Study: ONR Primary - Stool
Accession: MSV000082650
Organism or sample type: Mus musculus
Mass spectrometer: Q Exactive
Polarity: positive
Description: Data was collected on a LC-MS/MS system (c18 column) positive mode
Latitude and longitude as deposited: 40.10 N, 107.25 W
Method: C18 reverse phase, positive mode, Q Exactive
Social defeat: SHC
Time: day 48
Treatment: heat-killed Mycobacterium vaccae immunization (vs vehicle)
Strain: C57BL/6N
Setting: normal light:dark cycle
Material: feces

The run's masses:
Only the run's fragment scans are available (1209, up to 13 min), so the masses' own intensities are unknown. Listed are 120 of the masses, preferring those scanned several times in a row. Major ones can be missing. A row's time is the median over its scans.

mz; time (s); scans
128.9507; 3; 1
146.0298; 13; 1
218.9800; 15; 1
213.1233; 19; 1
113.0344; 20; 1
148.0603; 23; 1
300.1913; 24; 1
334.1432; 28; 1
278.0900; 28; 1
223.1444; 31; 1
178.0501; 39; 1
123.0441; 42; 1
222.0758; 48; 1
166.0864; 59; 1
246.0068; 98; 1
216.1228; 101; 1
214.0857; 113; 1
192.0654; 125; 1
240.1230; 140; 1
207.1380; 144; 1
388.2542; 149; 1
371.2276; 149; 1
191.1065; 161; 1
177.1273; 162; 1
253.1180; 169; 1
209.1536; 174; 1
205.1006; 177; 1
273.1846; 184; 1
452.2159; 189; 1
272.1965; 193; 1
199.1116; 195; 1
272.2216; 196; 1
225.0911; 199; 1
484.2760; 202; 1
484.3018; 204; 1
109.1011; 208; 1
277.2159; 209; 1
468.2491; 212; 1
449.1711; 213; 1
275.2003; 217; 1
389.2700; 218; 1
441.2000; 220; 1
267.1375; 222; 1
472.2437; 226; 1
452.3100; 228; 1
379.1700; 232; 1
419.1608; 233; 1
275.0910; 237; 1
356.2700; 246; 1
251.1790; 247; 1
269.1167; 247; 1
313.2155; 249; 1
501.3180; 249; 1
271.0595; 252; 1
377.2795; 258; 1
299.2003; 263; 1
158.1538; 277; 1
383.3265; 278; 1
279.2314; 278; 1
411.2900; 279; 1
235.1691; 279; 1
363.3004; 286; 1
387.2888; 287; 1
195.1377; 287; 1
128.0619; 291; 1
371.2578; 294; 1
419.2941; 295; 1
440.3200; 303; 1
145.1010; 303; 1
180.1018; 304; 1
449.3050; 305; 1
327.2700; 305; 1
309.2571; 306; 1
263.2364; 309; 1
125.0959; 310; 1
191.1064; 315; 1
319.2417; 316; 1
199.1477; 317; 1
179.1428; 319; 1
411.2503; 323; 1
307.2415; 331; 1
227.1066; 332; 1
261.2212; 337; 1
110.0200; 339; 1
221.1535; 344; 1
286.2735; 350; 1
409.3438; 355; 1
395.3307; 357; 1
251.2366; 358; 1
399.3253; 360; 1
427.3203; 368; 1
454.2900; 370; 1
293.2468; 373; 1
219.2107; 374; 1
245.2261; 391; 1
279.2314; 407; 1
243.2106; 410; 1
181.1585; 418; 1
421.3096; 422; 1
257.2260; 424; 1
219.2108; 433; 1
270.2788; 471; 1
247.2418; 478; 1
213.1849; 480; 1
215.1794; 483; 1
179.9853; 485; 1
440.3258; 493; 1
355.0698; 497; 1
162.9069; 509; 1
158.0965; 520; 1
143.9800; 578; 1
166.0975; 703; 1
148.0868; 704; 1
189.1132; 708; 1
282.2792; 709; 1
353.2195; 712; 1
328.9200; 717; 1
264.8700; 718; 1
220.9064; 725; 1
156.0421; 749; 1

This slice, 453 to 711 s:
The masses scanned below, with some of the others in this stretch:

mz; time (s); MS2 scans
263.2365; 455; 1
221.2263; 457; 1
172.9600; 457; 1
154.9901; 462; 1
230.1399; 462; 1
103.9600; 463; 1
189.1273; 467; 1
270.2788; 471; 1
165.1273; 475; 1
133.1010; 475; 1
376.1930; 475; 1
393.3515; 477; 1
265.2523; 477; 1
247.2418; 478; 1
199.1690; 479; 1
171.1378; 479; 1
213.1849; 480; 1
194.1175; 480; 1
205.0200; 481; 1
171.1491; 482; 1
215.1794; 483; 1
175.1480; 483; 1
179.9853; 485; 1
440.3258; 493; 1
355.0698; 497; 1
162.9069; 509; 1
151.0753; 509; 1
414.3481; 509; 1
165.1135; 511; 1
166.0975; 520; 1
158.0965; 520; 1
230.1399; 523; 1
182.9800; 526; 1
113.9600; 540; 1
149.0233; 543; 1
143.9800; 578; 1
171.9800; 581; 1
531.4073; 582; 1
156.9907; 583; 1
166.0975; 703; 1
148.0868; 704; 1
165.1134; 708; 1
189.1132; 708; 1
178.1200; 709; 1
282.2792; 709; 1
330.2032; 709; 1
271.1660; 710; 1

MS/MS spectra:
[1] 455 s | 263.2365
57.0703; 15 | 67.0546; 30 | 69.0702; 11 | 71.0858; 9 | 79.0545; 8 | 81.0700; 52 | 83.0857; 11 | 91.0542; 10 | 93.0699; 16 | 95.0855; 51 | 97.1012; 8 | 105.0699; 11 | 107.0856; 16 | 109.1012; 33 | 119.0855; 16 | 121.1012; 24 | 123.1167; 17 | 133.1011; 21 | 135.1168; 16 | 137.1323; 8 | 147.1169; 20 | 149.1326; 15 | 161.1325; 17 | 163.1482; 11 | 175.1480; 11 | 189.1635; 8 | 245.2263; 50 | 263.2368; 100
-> Ion formula C18H31O+; adduct and structure open. Class: Fatty Acyls.
Peak assignments: m/z 57.0703 C4H9+; m/z 67.0546 C5H7+ (loss of C13H24O); m/z 69.0702 C5H9+ (loss of C13H22O); m/z 71.0858 C5H11+ (loss of C13H20O); m/z 79.0545 C6H7+ (loss of C12H24O); m/z 81.0700 C6H9+ (loss of C12H22O); m/z 83.0857 C6H11+ (loss of C12H20O); m/z 91.0542 C7H7+ (loss of C11H24O); m/z 93.0699 C7H9+ (loss of C11H22O); m/z 95.0855 C7H11+ (loss of C11H20O); m/z 97.1012 C7H13+ (loss of C11H18O); m/z 105.0699 C8H9+ (loss of C10H22O); m/z 107.0856 C8H11+ (loss of C10H20O); m/z 109.1012 C8H13+ (loss of C10H18O); m/z 119.0855 C9H11+ (loss of C9H20O); m/z 121.1012 C9H13+ (loss of C9H18O); m/z 123.1167 C9H15+ (loss of C9H16O); m/z 133.1011 C10H13+ (loss of C8H18O); m/z 135.1168 C10H15+ (loss of C8H16O); m/z 137.1323 C10H17+ (loss of C8H14O); m/z 147.1169 C11H15+ (loss of C7H16O); m/z 149.1326 C11H17+ (loss of C7H14O); m/z 161.1325 C12H17+ (loss of C6H14O); m/z 163.1482 C12H19+ (loss of C6H12O); m/z 175.1480 C13H19+ (loss of C5H12O); m/z 189.1635 C14H21+ (loss of C4H10O); m/z 245.2263 C18H29+ (loss of H2O); m/z 263.2368 precursor

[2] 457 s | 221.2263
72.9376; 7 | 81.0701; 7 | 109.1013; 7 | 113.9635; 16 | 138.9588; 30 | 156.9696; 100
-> Ion formula C16H29+; adduct and structure open. A better scan would help confirm this. Much of the strong signal is not assigned to this ion.

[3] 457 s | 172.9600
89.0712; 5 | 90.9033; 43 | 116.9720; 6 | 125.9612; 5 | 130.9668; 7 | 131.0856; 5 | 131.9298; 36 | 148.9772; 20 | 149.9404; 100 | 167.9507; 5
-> Reads as inorganic or metal-containing ion.

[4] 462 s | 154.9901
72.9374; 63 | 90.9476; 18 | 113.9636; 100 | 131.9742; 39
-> Reads as inorganic or metal-containing ion.

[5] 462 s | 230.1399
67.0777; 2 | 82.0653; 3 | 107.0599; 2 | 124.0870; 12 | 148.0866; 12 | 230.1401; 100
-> Best ion formula, uncertain: C12H16N5+.
Peak assignments: m/z 82.0653 C5H8N+ (loss of C7H8N4); m/z 107.0599 C6H7N2+ (loss of C6H9N3); m/z 124.0870 C6H10N3+ (loss of C6H6N2); m/z 148.0866 C8H10N3+ (loss of C4H6N2); m/z 230.1401 precursor

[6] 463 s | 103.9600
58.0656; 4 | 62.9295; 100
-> Reads as inorganic or metal-containing ion.

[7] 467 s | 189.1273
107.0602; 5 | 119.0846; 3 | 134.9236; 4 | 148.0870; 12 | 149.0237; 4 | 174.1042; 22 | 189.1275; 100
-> Ion formula C13H17O+; adduct and structure open. A better scan would help confirm this.
Peak assignments: m/z 119.0846 C9H11+ (loss of C4H6O); m/z 174.1042 C12H14O+•; m/z 189.1275 precursor

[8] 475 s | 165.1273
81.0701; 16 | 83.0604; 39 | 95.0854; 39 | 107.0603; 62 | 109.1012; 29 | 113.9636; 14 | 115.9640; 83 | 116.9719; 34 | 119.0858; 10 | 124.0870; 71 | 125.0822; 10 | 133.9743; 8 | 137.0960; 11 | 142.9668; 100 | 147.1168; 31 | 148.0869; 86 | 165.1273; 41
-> Best ion formula, uncertain: C11H17O+.

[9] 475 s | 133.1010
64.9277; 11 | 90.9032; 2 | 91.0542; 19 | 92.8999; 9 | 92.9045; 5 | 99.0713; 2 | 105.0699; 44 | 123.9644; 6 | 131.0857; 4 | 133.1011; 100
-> Ion formula C10H13+; adduct and structure open. A better scan would help confirm this.
Peak assignments: m/z 91.0542 C7H7+ (loss of C3H6); m/z 105.0699 C8H9+ (loss of C2H4); m/z 133.1011 precursor

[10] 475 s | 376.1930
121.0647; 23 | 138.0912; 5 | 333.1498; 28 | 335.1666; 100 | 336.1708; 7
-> Small ions: 138.0912 C8H12NO+, 121.0647 C8H9O+.

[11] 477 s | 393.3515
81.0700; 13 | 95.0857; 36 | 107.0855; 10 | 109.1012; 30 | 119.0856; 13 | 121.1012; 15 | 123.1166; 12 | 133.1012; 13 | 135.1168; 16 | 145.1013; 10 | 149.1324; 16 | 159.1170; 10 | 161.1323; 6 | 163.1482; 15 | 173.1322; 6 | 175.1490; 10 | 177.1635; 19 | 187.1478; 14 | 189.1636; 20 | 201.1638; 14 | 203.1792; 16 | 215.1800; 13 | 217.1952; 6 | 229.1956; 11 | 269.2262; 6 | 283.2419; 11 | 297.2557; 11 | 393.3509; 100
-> Best ion formula, uncertain: C29H45+.
Peak assignments: m/z 81.0700 C6H9+; m/z 95.0857 C7H11+; m/z 107.0855 C8H11+; m/z 109.1012 C8H13+; m/z 119.0856 C9H11+; m/z 121.1012 C9H13+; m/z 123.1166 C9H15+; m/z 133.1012 C10H13+; m/z 135.1168 C10H15+; m/z 145.1013 C11H13+; m/z 149.1324 C11H17+; m/z 159.1170 C12H15+; m/z 161.1323 C12H17+; m/z 163.1482 C12H19+; m/z 173.1322 C13H17+; m/z 175.1490 C13H19+; m/z 177.1635 C13H21+; m/z 187.1478 C14H19+; m/z 189.1636 C14H21+; m/z 201.1638 C15H21+ (loss of C14H24); m/z 203.1792 C15H23+ (loss of C14H22); m/z 215.1800 C16H23+ (loss of C13H22); m/z 217.1952 C16H25+ (loss of C13H20); m/z 229.1956 C17H25+ (loss of C12H20); m/z 269.2262 C20H29+ (loss of C9H16); m/z 283.2419 C21H31+ (loss of C8H14); m/z 393.3509 precursor

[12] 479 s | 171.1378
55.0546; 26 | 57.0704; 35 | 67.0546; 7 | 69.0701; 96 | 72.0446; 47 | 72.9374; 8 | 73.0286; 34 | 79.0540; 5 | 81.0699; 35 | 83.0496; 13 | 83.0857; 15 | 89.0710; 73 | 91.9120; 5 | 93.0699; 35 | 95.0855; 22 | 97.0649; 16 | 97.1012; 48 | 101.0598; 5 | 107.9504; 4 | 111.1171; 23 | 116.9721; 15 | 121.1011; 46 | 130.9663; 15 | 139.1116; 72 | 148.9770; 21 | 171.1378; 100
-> Ion C10H19O2+, likely [M+H]+ of C10H18O2; structure open.
Peak assignments: m/z 55.0546 C4H7+ (loss of C6H12O2); m/z 57.0704 C4H9+ (loss of C6H10O2); m/z 67.0546 C5H7+ (loss of C5H12O2); m/z 69.0701 C5H9+ (loss of C5H10O2); m/z 73.0286 C3H5O2+ (loss of C7H14); m/z 79.0540 C6H7+; m/z 81.0699 C6H9+ (loss of C4H10O2); m/z 83.0496 C5H7O+ (loss of C5H12O); m/z 83.0857 C6H11+ (loss of C4H8O2); m/z 93.0699 C7H9+; m/z 95.0855 C7H11+ (loss of C3H8O2); m/z 97.0649 C6H9O+ (loss of C4H10O); m/z 97.1012 C7H13+ (loss of C3H6O2); m/z 101.0598 C5H9O2+ (loss of C5H10); m/z 111.1171 C8H15+ (loss of C2H4O2); m/z 121.1011 C9H13+; m/z 139.1116 C9H15O+ (loss of CH4O); m/z 171.1378 precursor

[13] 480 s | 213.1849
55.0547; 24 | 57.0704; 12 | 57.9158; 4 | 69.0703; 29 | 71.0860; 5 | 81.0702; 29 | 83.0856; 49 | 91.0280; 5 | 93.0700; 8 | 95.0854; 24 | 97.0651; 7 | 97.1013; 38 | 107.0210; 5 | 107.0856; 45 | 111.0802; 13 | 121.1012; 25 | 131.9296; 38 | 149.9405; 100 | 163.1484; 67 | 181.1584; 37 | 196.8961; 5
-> Ion formula C13H25O2+; adduct and structure open.
Peak assignments: m/z 55.0547 C4H7+ (loss of C9H18O2); m/z 57.0704 C4H9+ (loss of C9H16O2); m/z 69.0703 C5H9+ (loss of C8H16O2); m/z 71.0860 C5H11+ (loss of C8H14O2); m/z 81.0702 C6H9+ (loss of C7H16O2); m/z 83.0856 C6H11+ (loss of C7H14O2); m/z 93.0700 C7H9+; m/z 95.0854 C7H11+ (loss of C6H14O2); m/z 97.0651 C6H9O+ (loss of C7H16O); m/z 97.1013 C7H13+ (loss of C6H12O2); m/z 107.0856 C8H11+; m/z 111.0802 C7H11O+ (loss of C6H14O); m/z 163.1484 C12H19+; m/z 181.1584 C12H21O+ (loss of CH4O)

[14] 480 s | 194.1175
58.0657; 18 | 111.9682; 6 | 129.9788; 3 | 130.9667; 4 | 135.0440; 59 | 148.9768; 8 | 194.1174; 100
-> Tentatively (4-carboxyphenyl)methyl-trimethylazanium, C[N+](C)(C)Cc1ccc(C(=O)O)cc1 (C11H16NO2, [M]+).
Chance of each structure for C11H16NO2 [M]+: (4-carboxyphenyl)methyl-trimethylazanium, C[N+](C)(C)Cc1ccc(C(=O)O)cc1 (57%); (3-carboxyphenyl)methyl-trimethylazanium, C[N+](C)(C)Cc1cccc(C(=O)O)c1 (6%); something else (37%)
Peak assignments: m/z 58.0657 C3H8N+ (loss of C8H8O2); m/z 135.0440 C8H7O2+ (loss of C3H9N); m/z 194.1174 precursor

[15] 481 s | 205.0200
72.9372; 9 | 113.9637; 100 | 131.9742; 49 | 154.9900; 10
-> Reads as inorganic or metal-containing ion.

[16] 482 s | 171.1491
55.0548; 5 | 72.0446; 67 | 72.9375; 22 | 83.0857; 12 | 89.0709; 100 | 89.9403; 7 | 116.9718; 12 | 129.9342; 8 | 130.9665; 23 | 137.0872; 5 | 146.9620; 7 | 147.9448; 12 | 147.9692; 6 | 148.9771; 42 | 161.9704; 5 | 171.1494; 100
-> Tentatively 3-Cyclohexyl-1,1-dimethylurea, CN(C)C(=O)NC1CCCCC1 (C9H18N2O, [M+H]+).
Chance of each structure for C9H18N2O [M+H]+: 3-Cyclohexyl-1,1-dimethylurea, CN(C)C(=O)NC1CCCCC1 (58%); something else (42%)
Peak assignments: m/z 55.0548 C4H7+ (loss of C5H12N2O); m/z 72.0446 C3H6NO+ (loss of C6H13N); m/z 83.0857 C6H11+ (loss of C3H8N2O); m/z 89.0709 C3H9N2O+ (loss of C6H10); m/z 171.1494 precursor

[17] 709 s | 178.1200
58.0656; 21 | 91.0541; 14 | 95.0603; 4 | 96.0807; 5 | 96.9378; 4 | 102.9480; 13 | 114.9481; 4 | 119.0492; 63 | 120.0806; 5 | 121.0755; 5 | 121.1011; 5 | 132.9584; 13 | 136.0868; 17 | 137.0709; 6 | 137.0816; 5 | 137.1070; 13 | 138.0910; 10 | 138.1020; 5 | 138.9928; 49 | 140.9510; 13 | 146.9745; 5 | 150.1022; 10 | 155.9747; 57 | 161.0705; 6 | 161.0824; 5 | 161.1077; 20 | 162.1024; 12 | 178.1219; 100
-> Small ions: 162.1024 C9H12N3+, 150.1022 C8H12N3+, 138.1020 C7H12N3+, 137.1070 C8H13N2+, 136.0868 C7H10N3+, 121.0755 C7H9N2+, 120.0806 C8H10N+, 96.0807 C6H10N+, 58.0656 C3H8N+.

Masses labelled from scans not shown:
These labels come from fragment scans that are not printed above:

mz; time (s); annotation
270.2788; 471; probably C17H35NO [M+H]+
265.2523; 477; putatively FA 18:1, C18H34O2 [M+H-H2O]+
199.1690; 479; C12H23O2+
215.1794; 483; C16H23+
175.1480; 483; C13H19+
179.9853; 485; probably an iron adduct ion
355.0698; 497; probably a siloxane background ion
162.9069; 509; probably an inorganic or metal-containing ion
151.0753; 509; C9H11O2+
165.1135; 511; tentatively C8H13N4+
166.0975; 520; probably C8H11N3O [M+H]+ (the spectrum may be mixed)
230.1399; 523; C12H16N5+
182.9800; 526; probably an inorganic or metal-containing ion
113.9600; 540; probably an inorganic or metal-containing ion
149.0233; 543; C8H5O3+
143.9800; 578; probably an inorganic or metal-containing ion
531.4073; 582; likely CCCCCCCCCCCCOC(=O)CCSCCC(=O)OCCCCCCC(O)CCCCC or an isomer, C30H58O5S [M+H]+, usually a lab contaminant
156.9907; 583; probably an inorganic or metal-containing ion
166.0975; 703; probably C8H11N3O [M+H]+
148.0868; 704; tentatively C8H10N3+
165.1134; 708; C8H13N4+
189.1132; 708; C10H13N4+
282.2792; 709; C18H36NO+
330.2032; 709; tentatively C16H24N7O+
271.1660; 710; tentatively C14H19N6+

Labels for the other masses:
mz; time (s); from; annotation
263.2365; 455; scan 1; C18H31O+
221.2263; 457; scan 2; probably C16H29+ (the spectrum may be mixed)
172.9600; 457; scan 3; probably an inorganic or metal-containing ion
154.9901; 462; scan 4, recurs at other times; probably an inorganic or metal-containing ion (perhaps background, or a peak's tail)
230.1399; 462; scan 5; tentatively C12H16N5+
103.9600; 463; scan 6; probably an inorganic or metal-containing ion
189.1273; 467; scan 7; probably C13H17O+
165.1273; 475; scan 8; tentatively C11H17O+
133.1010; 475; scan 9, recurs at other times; probably C10H13+ (perhaps background, or a peak's tail)
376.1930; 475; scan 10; unassigned
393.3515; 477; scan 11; tentatively C29H45+
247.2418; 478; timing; probably [M+H-2H2O]+ of the molecule that gives 265.2523 (putatively FA 18:1)
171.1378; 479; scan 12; probably C10H18O2 [M+H]+
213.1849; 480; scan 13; C13H25O2+
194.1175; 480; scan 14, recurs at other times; tentatively (4-carboxyphenyl)methyl-trimethylazanium, C11H16NO2 [M]+, usually a lab contaminant (perhaps background, or a peak's tail)
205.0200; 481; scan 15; probably an inorganic or metal-containing ion
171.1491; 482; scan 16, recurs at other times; tentatively 3-Cyclohexyl-1,1-dimethylurea, C9H18N2O [M+H]+ (perhaps background, or a peak's tail)
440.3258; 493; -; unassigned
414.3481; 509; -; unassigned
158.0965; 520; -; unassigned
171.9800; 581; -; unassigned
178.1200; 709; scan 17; unassigned

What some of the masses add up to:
- At 477 s, 2 masses probably come from one molecule, putatively FA 18:1 (C18H34O2): 265.2523 [M+H-H2O]+ and 247.2418 [M+H-2H2O]+.